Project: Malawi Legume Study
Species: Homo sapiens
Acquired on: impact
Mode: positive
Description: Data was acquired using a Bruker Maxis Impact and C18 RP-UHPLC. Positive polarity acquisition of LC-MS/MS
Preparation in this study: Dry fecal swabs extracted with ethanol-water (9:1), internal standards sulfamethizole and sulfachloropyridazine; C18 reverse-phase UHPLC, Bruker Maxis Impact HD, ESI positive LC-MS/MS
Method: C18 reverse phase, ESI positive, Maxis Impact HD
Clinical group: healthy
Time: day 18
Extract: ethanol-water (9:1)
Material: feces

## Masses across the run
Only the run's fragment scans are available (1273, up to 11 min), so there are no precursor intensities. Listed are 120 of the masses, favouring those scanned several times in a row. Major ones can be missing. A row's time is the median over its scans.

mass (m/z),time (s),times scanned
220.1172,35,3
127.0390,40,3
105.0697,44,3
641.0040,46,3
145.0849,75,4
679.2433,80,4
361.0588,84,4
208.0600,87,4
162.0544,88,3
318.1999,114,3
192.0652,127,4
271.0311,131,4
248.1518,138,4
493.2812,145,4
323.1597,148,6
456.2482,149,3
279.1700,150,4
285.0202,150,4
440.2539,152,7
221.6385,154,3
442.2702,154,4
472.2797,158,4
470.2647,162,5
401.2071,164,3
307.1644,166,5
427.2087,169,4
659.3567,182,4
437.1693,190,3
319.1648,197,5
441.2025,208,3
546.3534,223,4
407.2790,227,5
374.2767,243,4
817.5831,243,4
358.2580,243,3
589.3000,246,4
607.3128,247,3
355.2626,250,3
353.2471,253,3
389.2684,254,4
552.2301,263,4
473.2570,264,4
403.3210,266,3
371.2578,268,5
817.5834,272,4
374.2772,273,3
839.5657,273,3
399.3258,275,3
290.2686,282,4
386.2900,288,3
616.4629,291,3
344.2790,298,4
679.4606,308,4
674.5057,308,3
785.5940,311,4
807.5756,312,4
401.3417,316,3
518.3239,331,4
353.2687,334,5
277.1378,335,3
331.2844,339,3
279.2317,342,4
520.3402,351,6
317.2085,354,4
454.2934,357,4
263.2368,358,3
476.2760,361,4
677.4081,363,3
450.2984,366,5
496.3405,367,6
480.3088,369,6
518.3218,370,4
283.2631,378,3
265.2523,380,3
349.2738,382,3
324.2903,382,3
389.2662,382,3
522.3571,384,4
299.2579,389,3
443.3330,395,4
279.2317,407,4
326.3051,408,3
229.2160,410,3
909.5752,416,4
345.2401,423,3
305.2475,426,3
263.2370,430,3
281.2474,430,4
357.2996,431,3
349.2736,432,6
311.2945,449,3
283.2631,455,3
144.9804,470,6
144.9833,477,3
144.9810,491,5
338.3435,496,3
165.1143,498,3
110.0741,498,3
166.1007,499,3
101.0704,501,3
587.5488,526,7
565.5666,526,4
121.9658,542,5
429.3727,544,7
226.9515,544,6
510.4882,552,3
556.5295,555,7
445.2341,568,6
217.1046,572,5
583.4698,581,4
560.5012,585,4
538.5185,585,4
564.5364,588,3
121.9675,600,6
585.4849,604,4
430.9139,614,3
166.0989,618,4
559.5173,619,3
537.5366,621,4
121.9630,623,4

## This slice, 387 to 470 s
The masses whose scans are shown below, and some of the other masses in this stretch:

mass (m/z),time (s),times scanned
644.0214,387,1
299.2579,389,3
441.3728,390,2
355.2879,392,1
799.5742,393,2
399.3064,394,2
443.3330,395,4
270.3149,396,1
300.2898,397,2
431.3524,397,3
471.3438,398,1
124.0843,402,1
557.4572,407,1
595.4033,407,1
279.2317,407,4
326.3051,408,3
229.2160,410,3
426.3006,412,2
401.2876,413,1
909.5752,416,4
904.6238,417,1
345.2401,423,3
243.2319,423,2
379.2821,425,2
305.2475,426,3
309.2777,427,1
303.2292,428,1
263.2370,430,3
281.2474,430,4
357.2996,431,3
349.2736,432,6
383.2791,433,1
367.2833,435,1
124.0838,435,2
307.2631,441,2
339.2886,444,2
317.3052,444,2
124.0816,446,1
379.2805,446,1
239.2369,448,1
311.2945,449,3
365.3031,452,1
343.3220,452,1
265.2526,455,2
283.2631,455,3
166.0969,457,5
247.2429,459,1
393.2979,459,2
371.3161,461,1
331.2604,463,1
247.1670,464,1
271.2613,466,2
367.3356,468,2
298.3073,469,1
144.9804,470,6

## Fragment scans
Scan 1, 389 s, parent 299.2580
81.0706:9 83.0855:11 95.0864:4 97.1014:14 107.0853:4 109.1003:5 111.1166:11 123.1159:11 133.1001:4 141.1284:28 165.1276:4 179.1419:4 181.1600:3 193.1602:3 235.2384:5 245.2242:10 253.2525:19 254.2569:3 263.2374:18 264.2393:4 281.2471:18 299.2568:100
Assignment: Ion formula C18H35O3+; adduct and structure open. Estimated probability 1.00. Class: Fatty Acyls.
Fragment ions:
- 81.0706 C6H9+
- 83.0855 C6H11+
- 95.0864 C7H11+
- 97.1014 C7H13+
- 107.0853 C8H11+
- 109.1003 C8H13+
- 111.1166 C8H15+
- 123.1159 C9H15+
- 141.1284 C9H17O+
- 253.2525 C17H33O+ (CH2O2 lost)
- 263.2374 C18H31O+ (2 H2O lost)
- 281.2471 C18H33O2+ (H2O lost)
- 299.2568 precursor

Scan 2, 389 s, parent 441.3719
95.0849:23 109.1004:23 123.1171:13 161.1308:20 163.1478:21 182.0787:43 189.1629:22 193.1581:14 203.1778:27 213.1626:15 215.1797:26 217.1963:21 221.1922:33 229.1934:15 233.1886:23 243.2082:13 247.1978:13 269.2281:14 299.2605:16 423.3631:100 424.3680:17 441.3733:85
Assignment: Ion formula C30H49O2+; adduct and structure open. Estimated probability 1.00. Class: Prenol lipids.
Fragment ions:
- 95.0849 C7H11+
- 109.1004 C8H13+
- 123.1171 C9H15+
- 163.1478 C12H19+
- 189.1629 C14H21+
- 193.1581 C13H21O+
- 213.1626 C16H21+
- 215.1797 C16H23+
- 217.1963 C16H25+
- 269.2281 C20H29+
- 423.3631 C30H47O+ (H2O lost)
- 441.3733 precursor

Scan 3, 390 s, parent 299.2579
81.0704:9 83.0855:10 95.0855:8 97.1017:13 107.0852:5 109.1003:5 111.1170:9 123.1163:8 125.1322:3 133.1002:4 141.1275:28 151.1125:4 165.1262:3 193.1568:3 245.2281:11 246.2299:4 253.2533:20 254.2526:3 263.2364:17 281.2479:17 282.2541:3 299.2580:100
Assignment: Ion formula C18H35O3+; adduct and structure open. Estimated probability 1.00. Class: Fatty Acyls.
Fragment ions:
- 81.0704 C6H9+
- 83.0855 C6H11+
- 95.0855 C7H11+
- 97.1017 C7H13+
- 107.0852 C8H11+
- 109.1003 C8H13+
- 111.1170 C8H15+
- 123.1163 C9H15+
- 125.1322 C9H17+
- 141.1275 C9H17O+
- 151.1125 C10H15O+
- 253.2533 C17H33O+ (CH2O2 lost)
- 263.2364 C18H31O+ (2 H2O lost)
- 281.2479 C18H33O2+ (H2O lost)
- 299.2580 precursor

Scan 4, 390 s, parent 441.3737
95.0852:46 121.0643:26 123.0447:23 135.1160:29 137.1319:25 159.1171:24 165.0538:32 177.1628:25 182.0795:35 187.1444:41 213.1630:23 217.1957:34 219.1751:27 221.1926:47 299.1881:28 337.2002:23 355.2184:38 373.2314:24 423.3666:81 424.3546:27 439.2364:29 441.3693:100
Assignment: The ion at 221.1926 would be the monomer if this is a proton-bound dimer. Low-mass fragments fit 159.1171 C12H15+, 137.1319 C10H17+, 123.0447 C7H7O2+, 95.0852 C7H11+. Formula: undetermined. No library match.

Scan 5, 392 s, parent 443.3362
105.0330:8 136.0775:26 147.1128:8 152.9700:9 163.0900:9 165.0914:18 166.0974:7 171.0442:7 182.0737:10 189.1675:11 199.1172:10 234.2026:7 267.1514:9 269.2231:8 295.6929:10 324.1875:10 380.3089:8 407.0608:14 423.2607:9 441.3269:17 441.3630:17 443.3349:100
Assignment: Low-mass fragments fit 147.1128 C6H15N2O2+. Formula: undetermined. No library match.

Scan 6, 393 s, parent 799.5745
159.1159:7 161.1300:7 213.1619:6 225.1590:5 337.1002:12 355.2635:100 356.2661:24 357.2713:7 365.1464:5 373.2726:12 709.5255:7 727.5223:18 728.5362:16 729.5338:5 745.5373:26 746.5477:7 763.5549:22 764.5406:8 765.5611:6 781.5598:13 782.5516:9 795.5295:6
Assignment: Likely formula C48H78O9 ([M+H]+, ion C48H79O9+). Estimated probability 0.83.
Fragment ions:
- 355.2635 C24H35O2+
- 373.2726 C24H37O3+
- 709.5255 C41H73O9+ (C7H6 lost)
- 728.5362 C48H72O5+•
- 729.5338 C44H73O8+ (C4H6O lost)
- 745.5373 C48H73O6+ (3 H2O lost)
- 763.5549 C48H75O7+ (2 H2O lost)
- 781.5598 C48H77O8+ (H2O lost)
Structure candidates for C48H78O9 [M+H]+, most likely first:
- CC(CCC(=O)OC1CCC2(C)C(C1)CC(O)C1C2CC(O)C2(C)C(C(C)CCC(=O)O)CCC12)C1CCC2C3C(O)CC4CC(O)CCC4(C)C3CC(O)C12C 48%
- CC(CCC(=O)OC(=O)CCC(C)C1CCC2C3C(O)CC4CC(O)CCC4(C)C3CC(O)C12C)C1CCC2C3C(O)CC4CC(O)CCC4(C)C3CC(O)C12C 7%
- not listed 45%

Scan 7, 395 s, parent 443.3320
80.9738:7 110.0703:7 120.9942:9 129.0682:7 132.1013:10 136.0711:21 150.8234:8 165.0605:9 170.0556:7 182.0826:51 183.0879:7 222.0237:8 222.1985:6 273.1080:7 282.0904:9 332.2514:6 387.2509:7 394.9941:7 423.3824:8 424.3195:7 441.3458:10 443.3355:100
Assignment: Low-mass fragments fit 170.0556 C6H8N3O3+. Formula: undetermined. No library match.

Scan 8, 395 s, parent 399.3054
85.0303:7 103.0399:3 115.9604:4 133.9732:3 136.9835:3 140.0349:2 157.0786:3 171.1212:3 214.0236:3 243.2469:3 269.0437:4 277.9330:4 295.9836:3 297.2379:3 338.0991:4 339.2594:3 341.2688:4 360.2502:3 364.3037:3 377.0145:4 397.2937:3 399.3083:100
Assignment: Low-mass fragments fit 140.0349 C6H6NO3+, 103.0399 C4H7O3+. Formula: undetermined. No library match.

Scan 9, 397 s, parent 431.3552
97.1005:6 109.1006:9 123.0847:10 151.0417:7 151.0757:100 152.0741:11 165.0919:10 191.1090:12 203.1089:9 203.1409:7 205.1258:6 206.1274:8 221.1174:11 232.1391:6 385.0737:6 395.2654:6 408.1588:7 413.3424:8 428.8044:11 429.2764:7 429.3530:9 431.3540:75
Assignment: Low-mass fragments fit 165.0919 C10H13O2+, 109.1006 C8H13+, 97.1005 C7H13+. Ranked ion formulas (unconfirmed): C25H51O3S+, score 0.40. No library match.

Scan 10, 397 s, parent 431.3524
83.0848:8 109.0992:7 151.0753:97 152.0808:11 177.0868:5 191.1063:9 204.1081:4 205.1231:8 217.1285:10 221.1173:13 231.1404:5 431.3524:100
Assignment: Likely formula C28H46O3 ([M+H]+, ion C28H47O3+). Estimated probability 0.81. Class: Prenol lipids.
Fragment ions:
- 83.0848 C6H11+
- 151.0753 C9H11O2+
- 191.1063 C12H15O2+
- 205.1231 C13H17O2+
- 221.1173 C13H17O3+
- 431.3524 precursor
Structure candidates for C28H46O3 [M+H]+, most likely first:
- Cc1c(O)cc2c(c1C)OC(C)(C(=O)CCC(C)CCCC(C)CCCC(C)C)CC2 (in silico) 8%
- Cc1c(O)cc2c(c1C)OC(C)(CCCC(C)CCCC(C)CCCC(C)C)CC2=O 4%
- not listed 88%

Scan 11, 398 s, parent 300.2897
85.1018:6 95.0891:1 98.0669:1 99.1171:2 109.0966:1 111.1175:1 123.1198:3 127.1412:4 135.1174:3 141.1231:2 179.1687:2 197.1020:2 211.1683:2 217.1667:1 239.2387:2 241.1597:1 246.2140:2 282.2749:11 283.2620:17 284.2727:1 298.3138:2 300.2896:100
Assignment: Ion formula C18H38NO2+; adduct and structure open.

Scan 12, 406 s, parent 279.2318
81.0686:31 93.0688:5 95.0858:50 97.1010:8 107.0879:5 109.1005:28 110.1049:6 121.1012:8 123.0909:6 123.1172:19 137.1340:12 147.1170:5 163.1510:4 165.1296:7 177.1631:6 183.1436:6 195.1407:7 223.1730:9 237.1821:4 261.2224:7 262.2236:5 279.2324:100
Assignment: Ion formula C18H31O2+; adduct and structure open. This scan alone may not settle the call. Estimated probability 0.97.
Fragment ions:
- 95.0858 C7H11+
- 97.1010 C7H13+
- 109.1005 C8H13+
- 121.1012 C9H13+
- 123.1172 C9H15+
- 147.1170 C11H15+
- 177.1631 C13H21+
- 261.2224 C18H29O+ (H2O lost)
- 279.2324 precursor

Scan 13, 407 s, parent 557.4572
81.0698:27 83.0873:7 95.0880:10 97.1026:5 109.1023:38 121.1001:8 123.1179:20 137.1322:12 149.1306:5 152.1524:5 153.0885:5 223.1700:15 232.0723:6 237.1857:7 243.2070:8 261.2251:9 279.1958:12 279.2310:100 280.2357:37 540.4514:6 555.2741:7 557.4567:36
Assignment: Ion formula C36H61O4+; adduct and structure open. Estimated probability 1.00. Class: Fatty Acyls.
Fragment ions:
- 81.0698 C6H9+
- 123.1179 C9H15+
- 137.1322 C10H17+
- 223.1700 C14H23O2+
- 237.1857 C15H25O2+
- 279.1958 C17H27O3+
- 279.2310 C18H31O2+
- 557.4567 precursor

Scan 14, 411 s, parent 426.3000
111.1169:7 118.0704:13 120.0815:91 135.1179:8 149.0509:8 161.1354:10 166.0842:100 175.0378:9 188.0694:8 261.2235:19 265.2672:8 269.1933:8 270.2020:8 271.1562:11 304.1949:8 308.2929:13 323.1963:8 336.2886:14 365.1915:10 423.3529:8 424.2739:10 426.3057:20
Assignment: Ion formula C27H40NO3+; adduct and structure open.

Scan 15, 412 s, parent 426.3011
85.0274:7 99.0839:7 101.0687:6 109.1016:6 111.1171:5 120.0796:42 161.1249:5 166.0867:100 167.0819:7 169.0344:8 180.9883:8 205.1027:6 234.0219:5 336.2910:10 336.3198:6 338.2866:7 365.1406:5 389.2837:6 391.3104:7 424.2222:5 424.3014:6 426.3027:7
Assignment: Likely formula C27H39NO3 ([M+H]+, ion C27H40NO3+). Estimated probability 0.96.
Fragment ions:
- 109.1016 C8H13+
- 111.1171 C8H15+
- 166.0867 C9H12NO2+
- 426.3027 precursor

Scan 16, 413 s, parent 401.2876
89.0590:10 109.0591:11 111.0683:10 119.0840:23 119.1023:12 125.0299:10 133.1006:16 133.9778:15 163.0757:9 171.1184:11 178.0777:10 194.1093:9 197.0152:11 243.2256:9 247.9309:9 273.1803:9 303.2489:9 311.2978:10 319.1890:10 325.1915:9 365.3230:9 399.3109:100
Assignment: Low-mass fragments fit 133.1006 C10H13+, 89.0590 C4H9O2+. Formula: undetermined. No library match.

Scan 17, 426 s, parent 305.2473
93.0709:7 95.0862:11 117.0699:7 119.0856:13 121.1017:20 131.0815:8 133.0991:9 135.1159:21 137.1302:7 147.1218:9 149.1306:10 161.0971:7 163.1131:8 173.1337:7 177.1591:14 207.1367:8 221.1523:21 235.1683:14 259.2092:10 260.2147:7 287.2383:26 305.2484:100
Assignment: Ion formula C20H33O2+; adduct and structure open. Estimated probability 1.00.
Fragment ions:
- 93.0709 C7H9+
- 95.0862 C7H11+
- 117.0699 C9H9+
- 119.0856 C9H11+
- 121.1017 C9H13+
- 161.0971 C11H13O+
- 221.1523 C14H21O2+ (C6H12 lost)
- 235.1683 C15H23O2+ (C5H10 lost)
- 260.2147 C18H28O+•
- 287.2383 C20H31O+ (H2O lost)
- 305.2484 precursor

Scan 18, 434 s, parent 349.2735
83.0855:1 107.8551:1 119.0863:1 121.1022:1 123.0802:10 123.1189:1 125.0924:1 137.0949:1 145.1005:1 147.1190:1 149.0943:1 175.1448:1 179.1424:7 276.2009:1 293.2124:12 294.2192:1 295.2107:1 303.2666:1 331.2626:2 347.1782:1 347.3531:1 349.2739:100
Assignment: Ion formula C22H37O3+; adduct and structure open. Estimated probability 1.00.
Fragment ions:
- 83.0855 C6H11+
- 119.0863 C9H11+
- 121.1022 C9H13+
- 123.0802 C8H11O+
- 145.1005 C11H13+
- 179.1424 C12H19O+
- 293.2124 C18H29O3+ (C4H8 lost)
- 303.2666 C21H35O+ (CH2O2 lost)
- 331.2626 C22H35O2+ (H2O lost)
- 349.2739 precursor

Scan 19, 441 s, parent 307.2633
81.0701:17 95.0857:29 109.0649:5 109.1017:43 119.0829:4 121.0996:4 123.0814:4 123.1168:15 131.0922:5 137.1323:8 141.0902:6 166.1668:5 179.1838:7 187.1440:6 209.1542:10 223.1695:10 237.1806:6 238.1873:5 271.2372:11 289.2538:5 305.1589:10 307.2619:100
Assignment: Ion formula C20H35O2+; adduct and structure open. Estimated probability 1.00.
Fragment ions:
- 81.0701 C6H9+
- 95.0857 C7H11+
- 109.0649 C7H9O+
- 109.1017 C8H13+
- 123.0814 C8H11O+
- 123.1168 C9H15+
- 137.1323 C10H17+
- 141.0902 C8H13O2+
- 209.1542 C13H21O2+ (C7H14 lost)
- 223.1695 C14H23O2+ (C6H12 lost)
- 289.2538 C20H33O+ (H2O lost)
- 307.2619 precursor

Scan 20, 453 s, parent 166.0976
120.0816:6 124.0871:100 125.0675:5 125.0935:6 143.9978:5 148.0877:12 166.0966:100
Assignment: Likely formula C8H11N3O ([M+H]+, ion C8H12N3O+). Estimated probability 0.98. Class: Organonitrogen compounds.
Fragment ions:
- 124.0871 C6H10N3+ (C2H2O lost)
- 148.0877 C8H10N3+ (H2O lost)
- 166.0966 precursor
Structure candidates for C8H11N3O [M+H]+, most likely first:
- N-(4,6-dimethylpyrimidin-2-yl)acetamide, CC(=O)Nc1nc(C)cc(C)n1 5%
- N-(2,5-dimethylpyrimidin-4-yl)acetamide, CC(=O)Nc1nc(C)ncc1C (in silico) 5%
- not listed 90%

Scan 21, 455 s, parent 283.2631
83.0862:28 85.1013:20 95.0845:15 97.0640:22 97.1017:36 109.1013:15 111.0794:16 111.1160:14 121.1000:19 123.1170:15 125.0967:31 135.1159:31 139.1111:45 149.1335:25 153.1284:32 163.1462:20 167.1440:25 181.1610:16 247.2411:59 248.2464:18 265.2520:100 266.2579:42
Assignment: Ion formula C18H35O2+; adduct and structure open. Estimated probability 1.00.
Fragment ions:
- 83.0862 C6H11+
- 85.1013 C6H13+
- 97.0640 C6H9O+
- 97.1017 C7H13+
- 109.1013 C8H13+
- 111.1160 C8H15+
- 123.1170 C9H15+
- 125.0967 C8H13O+
- 139.1111 C9H15O+
- 149.1335 C11H17+
- 153.1284 C10H17O+
- 167.1440 C11H19O+
- 247.2411 C18H31+ (2 H2O lost)
- 265.2520 C18H33O+ (H2O lost)

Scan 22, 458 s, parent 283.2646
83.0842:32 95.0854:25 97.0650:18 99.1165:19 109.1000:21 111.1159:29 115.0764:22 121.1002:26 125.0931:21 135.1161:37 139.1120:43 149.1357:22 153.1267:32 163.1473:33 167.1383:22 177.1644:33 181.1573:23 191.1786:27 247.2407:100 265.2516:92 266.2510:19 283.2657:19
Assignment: Ion formula C18H35O2+; adduct and structure open. Estimated probability 1.00.
Fragment ions:
- 95.0854 C7H11+
- 97.0650 C6H9O+
- 99.1165 C7H15+
- 115.0764 C6H11O2+
- 121.1002 C9H13+
- 135.1161 C10H15+
- 139.1120 C9H15O+
- 153.1267 C10H17O+
- 247.2407 C18H31+ (2 H2O lost)
- 265.2516 C18H33O+ (H2O lost)
- 283.2657 precursor

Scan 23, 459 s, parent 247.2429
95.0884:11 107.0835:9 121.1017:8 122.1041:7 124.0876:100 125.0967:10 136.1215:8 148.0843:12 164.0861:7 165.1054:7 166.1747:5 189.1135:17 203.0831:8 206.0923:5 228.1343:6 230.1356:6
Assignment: Ion formula probably C18H31+. This scan alone may not settle the call. Much of the strong signal is not assigned to this ion.

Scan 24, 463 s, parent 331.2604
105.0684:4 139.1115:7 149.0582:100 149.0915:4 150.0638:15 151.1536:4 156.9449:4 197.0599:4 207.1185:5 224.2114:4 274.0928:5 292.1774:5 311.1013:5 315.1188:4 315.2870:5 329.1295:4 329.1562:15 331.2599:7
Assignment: Ion formula C20H36NaO2+; adduct and structure open. This ion alone may not settle the call. Estimated probability 0.98.
Fragment ions:
- 139.1115 C9H15O+
- 149.0582 C7H10NaO2+
- 331.2599 precursor

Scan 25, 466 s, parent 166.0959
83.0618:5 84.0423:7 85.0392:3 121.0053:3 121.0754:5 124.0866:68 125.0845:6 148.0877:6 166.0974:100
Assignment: Likely formula C8H11N3O ([M+H]+, ion C8H12N3O+). Estimated probability 0.95. Class: Organonitrogen compounds.
Fragment ions:
- 85.0392 C3H5N2O+ (C5H7N lost)
- 121.0754 C7H9N2+ (CH3NO lost)
- 124.0866 C6H10N3+ (C2H2O lost)
- 148.0877 C8H10N3+ (H2O lost)
- 166.0974 precursor
Structure candidates for C8H11N3O [M+H]+, most likely first:
- N-(2,5-dimethylpyrimidin-4-yl)acetamide, CC(=O)Nc1nc(C)ncc1C (in silico) 8%
- N-(2,6-dimethylpyrimidin-4-yl)acetamide, CC(=O)Nc1cc(C)nc(C)n1 (in silico) 6%
- N-(4,6-dimethylpyrimidin-2-yl)acetamide, CC(=O)Nc1nc(C)cc(C)n1 6%
- not listed 80%

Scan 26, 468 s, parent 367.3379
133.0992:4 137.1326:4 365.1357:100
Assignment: Ion formula C27H43+; adduct and structure open. This scan alone may not settle the call. Much of the strong signal is not assigned to this ion.

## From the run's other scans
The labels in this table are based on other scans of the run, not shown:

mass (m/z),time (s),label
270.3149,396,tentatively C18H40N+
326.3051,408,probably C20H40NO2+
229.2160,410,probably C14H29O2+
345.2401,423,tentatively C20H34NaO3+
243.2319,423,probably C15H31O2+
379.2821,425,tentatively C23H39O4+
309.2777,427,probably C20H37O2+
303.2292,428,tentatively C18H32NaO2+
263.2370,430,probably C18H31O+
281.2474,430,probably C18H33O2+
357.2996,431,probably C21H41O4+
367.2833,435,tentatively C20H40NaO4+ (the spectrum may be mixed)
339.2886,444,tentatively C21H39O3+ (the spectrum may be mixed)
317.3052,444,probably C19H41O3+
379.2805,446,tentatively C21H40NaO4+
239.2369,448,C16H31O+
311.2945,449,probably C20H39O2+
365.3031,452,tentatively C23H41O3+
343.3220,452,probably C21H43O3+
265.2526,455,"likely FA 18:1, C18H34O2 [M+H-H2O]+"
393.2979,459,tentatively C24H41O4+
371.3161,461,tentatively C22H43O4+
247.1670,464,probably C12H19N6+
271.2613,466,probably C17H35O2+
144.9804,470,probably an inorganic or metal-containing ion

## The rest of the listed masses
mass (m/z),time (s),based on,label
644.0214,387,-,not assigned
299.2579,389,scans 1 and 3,C18H35O3+
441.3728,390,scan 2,C30H49O2+
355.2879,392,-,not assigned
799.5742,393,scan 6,probably C48H78O9 [M+H]+
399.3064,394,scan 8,not assigned
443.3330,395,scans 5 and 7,not assigned
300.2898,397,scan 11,probably C18H38NO2+
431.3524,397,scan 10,probably C28H46O3 [M+H]+
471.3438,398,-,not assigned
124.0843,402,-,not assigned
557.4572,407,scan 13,C36H61O4+
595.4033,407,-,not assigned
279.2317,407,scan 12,probably C18H31O2+
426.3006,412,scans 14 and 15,probably C27H39NO3 [M+H]+
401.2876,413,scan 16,not assigned
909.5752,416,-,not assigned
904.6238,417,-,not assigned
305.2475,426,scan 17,C20H33O2+
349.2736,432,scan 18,C22H37O3+
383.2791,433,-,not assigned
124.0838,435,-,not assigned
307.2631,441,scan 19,C20H35O2+
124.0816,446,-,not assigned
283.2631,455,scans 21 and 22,C18H35O2+
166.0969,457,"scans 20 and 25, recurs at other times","probably C8H11N3O [M+H]+ (perhaps background, or a peak's tail)"
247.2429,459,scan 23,tentatively C18H31+ (the spectrum may be mixed)
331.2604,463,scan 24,probably C20H36NaO2+
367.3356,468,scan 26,probably C27H43+ (the spectrum may be mixed)
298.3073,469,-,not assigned